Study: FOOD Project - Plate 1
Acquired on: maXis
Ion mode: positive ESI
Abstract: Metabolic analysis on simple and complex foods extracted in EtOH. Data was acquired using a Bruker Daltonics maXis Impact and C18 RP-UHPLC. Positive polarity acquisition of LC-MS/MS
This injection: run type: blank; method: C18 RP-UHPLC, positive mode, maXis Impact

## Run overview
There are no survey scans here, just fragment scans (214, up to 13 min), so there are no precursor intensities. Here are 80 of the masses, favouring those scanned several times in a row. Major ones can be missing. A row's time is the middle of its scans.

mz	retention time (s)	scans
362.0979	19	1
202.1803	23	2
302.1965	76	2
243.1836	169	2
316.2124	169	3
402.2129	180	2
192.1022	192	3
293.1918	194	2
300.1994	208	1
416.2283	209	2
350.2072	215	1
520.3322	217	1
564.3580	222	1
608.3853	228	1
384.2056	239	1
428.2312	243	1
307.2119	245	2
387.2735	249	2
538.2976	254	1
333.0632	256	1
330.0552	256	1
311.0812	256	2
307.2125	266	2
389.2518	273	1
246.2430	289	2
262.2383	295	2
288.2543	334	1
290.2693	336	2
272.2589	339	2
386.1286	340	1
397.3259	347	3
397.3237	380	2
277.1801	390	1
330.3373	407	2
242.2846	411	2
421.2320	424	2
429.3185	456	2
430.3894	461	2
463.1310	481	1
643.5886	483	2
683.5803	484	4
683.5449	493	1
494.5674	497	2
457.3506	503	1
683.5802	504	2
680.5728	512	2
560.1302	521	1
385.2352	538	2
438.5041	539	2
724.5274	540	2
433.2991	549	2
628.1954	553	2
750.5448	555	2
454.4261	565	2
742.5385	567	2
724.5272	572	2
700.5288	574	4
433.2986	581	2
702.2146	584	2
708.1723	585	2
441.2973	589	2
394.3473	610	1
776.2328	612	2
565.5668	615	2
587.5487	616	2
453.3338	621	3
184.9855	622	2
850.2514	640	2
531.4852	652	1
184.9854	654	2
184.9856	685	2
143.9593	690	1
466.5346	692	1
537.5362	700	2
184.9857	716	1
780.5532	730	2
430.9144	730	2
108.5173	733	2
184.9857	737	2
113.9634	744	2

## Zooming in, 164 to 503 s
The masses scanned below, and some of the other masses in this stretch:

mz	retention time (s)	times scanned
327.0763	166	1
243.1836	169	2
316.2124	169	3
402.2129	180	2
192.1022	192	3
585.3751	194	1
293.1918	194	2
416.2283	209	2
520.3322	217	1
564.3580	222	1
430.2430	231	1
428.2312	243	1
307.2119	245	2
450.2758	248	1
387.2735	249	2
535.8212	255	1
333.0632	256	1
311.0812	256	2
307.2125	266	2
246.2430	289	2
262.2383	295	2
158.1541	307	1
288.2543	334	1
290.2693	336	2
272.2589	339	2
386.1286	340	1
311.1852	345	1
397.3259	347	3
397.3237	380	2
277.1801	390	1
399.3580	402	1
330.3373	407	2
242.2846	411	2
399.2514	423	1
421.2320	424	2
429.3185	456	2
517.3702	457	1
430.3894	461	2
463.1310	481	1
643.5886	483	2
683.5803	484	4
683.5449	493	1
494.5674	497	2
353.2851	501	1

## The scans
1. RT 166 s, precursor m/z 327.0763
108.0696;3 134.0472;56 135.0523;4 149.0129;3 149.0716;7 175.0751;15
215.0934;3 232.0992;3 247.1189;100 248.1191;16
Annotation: Neutral losses: SO3 to 247.1189. Candidate ion formulas, none certain: C12H15N4O5S+, score 0.57. Top candidate: [M+H]+ of C12H14N4O5S. Assuming C12H15N4O5S+: assigned product ions: 247.1189 C12H15N4O2+, 149.0716 C8H9N2O+. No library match.

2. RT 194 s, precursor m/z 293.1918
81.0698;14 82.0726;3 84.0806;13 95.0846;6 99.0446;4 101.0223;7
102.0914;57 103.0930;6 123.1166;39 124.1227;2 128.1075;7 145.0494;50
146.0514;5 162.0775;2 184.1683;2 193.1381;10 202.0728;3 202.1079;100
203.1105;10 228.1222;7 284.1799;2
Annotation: Fragments with one fitting formula: 123.1166 C9H15+, 84.0806 C5H10N+, 81.0698 C6H9+. No formula scored well. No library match.

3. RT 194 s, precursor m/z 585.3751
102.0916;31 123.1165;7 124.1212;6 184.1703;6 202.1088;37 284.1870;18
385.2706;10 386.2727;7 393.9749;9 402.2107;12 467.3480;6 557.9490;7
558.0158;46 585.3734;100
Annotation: Ion formula probably C30H53N2O9+. (p = 0.74).
Peaks: 102.0916 C5H12NO+; 123.1165 C9H15+; 184.1703 C11H22NO+; 202.1088 C12H14N2O+•; 284.1870 C15H26NO4+; 385.2706 C20H37N2O5+; 402.2107 C19H32NO8+; 467.3480 C26H47N2O5+; 585.3734 C30H53N2O9+ (precursor)

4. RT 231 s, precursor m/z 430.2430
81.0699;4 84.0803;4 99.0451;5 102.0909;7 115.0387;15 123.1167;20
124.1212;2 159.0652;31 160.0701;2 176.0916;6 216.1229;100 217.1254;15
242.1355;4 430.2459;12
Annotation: [M+H]+ of C21H35NO8, probably COC(=O)CCC(=O)OCCN1C(C)(C)CC(OC(=O)CCC(=O)OC)CC1(C)C. (p = 0.78). Likely class: Carboxylic acids and derivatives.
Structure candidates for C21H35NO8 [M+H]+, most likely first: 0.78 COC(=O)CCC(=O)OCCN1C(C)(C)CC(OC(=O)CCC(=O)OC)CC1(C)C; 0.22 other
Peaks: 81.0699 C6H9+; 84.0803 C5H10N+ tetrahydropyridinium (piperidine type); 102.0909 C5H12NO+; 115.0387 C5H7O3+ from *C(=O)CCC(=O)OC; 123.1167 C9H15+; 159.0652 C7H11O4+ from *CCOC(=O)CCC(=O)OC; 176.0916 C7H14NO4+; 216.1229 C10H18NO4+; 430.2459 C21H36NO8+ (precursor)

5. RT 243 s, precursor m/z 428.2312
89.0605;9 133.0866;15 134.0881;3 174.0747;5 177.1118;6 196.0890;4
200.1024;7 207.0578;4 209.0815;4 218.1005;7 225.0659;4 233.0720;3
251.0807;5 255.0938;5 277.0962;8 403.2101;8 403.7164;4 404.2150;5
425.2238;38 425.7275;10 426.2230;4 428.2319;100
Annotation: Fragments with one fitting formula: 133.0866 C6H13O3+, 89.0605 C4H9O2+. Commonly read as 133.0866 (polyethylene glycol unit), 89.0605 (polyethylene glycol unit), though other structures fit. No formula scored well. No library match.

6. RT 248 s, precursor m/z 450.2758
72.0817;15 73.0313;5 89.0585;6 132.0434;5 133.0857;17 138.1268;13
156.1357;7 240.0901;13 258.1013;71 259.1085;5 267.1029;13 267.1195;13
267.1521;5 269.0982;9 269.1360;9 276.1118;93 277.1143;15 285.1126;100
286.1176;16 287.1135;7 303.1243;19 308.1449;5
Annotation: Fragments with one fitting formula: 138.1268 C9H16N+, 89.0585 C4H9O2+, 72.0817 C4H10N+. No formula scored well. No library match.

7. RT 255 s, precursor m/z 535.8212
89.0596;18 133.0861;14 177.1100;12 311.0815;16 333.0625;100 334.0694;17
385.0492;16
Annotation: Fragments with one fitting formula: 133.0861 C6H13O3+, 89.0596 C4H9O2+. Commonly read as 89.0596 (polyethylene glycol unit), though other structures fit. No formula scored well. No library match.

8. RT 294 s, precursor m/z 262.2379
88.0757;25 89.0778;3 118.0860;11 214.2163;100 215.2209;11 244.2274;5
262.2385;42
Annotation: C14H32NO3+; most likely C14H31NO3 as [M+H]+. No structure assigned. (p = 0.82).
Structure candidates for C14H31NO3 [M+H]+, most likely first: 0.35 N,N-bis(2-hydroxyethyl)decan-1-amine oxide, CCCCCCCCCC[N+]([O-])(CCO)CCO; 0.65 other
Peaks: 88.0757 C4H10NO+; 118.0860 C5H12NO2+; 214.2163 C13H28NO+ loss of CH4O2; 244.2274 C14H30NO2+ loss of H2O; 262.2385 C14H32NO3+ (precursor)

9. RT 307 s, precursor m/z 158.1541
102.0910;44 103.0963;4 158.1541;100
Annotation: Ion formula probably C9H20NO+. (p = 0.59).
Peaks: 102.0910 C5H12NO+ loss of C4H8; 158.1541 C9H20NO+ (precursor)

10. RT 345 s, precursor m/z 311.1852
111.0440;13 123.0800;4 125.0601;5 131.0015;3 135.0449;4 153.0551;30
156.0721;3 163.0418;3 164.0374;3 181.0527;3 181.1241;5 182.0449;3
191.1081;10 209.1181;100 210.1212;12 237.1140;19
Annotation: C17H27O5+; most likely C17H26O5 as [M+H]+. No structure assigned. (p = 0.90).
Peaks: 111.0440 C6H7O2+; 125.0601 C7H9O2+; 153.0551 C8H9O3+; 209.1181 C12H17O3+

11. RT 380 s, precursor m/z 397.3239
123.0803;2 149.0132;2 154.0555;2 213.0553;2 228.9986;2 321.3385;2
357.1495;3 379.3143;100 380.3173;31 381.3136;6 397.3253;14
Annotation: Neutral losses: H2O to 379.3143. Candidate ion formulas, none certain: C24H46O2P+, score 0.11. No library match.

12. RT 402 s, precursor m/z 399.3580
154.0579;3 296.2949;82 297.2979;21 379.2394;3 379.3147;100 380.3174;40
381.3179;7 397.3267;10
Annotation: Composition C23H47N2O3+; not identified further. Some main peaks are unassigned, so the spectrum may be mixed.

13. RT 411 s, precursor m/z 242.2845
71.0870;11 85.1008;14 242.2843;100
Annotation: Composition C16H36N+; not identified further. (p = 1.00).
Peaks: 85.1008 C6H13+; 242.2843 C16H36N+ (precursor)

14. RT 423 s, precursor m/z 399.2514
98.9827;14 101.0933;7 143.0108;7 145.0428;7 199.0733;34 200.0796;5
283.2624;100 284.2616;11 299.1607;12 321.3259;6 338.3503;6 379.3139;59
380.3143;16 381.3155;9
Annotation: Composition C18H40O7P+; not identified further. Some main peaks are unassigned, so the spectrum may be mixed.

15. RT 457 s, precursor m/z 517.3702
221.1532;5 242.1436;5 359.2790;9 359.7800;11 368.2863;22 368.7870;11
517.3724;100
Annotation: Ion formula probably C26H54NaO8+. Another ion of the same compound would help confirm this.

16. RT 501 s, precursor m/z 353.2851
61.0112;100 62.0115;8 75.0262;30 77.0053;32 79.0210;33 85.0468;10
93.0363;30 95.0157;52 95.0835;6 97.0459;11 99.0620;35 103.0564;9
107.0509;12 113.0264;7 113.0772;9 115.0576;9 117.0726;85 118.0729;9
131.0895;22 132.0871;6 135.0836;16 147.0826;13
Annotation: No formula scored well. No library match.

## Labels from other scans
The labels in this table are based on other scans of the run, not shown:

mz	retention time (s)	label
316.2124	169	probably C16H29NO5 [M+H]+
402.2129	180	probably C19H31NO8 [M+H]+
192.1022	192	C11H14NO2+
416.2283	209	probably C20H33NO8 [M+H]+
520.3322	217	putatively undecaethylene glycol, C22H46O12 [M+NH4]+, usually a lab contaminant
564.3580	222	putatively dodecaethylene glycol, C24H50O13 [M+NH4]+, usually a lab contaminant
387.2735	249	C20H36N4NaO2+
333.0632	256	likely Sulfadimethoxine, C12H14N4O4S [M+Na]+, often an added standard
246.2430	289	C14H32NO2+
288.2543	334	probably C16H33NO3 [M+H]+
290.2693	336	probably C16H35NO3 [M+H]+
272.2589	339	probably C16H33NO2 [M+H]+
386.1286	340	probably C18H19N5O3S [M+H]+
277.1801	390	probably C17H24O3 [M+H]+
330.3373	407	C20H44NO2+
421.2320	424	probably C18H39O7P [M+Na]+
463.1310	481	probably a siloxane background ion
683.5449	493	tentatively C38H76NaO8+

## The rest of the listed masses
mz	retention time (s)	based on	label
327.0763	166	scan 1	unknown
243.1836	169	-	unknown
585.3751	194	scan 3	tentatively C30H53N2O9+
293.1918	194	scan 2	unknown
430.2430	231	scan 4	likely COC(=O)CCC(=O)OCCN1C(C)(C)CC(OC(=O)CCC(=O)OC)CC1(C)C, C21H35NO8 [M+H]+, usually a lab contaminant
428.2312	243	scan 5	unknown
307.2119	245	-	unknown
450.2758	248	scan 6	unknown
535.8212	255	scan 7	unknown
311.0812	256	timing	probably [M+H]+ of the molecule that gives 333.0632 (likely Sulfadimethoxine), often an added standard
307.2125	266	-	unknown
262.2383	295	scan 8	probably C14H31NO3 [M+H]+
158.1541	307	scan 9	tentatively C9H20NO+
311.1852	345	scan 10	probably C17H26O5 [M+H]+
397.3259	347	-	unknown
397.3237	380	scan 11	unknown
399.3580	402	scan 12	probably C23H47N2O3+ (the spectrum may be mixed)
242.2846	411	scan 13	C16H36N+
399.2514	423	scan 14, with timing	probably [M+H]+ of the molecule that gives 421.2320 (C18H39O7P)
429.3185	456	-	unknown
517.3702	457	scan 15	tentatively C26H54NaO8+
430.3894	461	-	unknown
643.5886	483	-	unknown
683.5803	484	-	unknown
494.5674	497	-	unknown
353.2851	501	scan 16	unknown

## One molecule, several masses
- At 256 s, 2 masses probably come from one molecule, likely Sulfadimethoxine (C12H14N4O4S), often an added standard: 333.0632 [M+Na]+ and 311.0812 [M+H]+.
- At 424 s, 2 masses probably come from one molecule, C18H39O7P: 421.2320 [M+Na]+ and 399.2514 [M+H]+.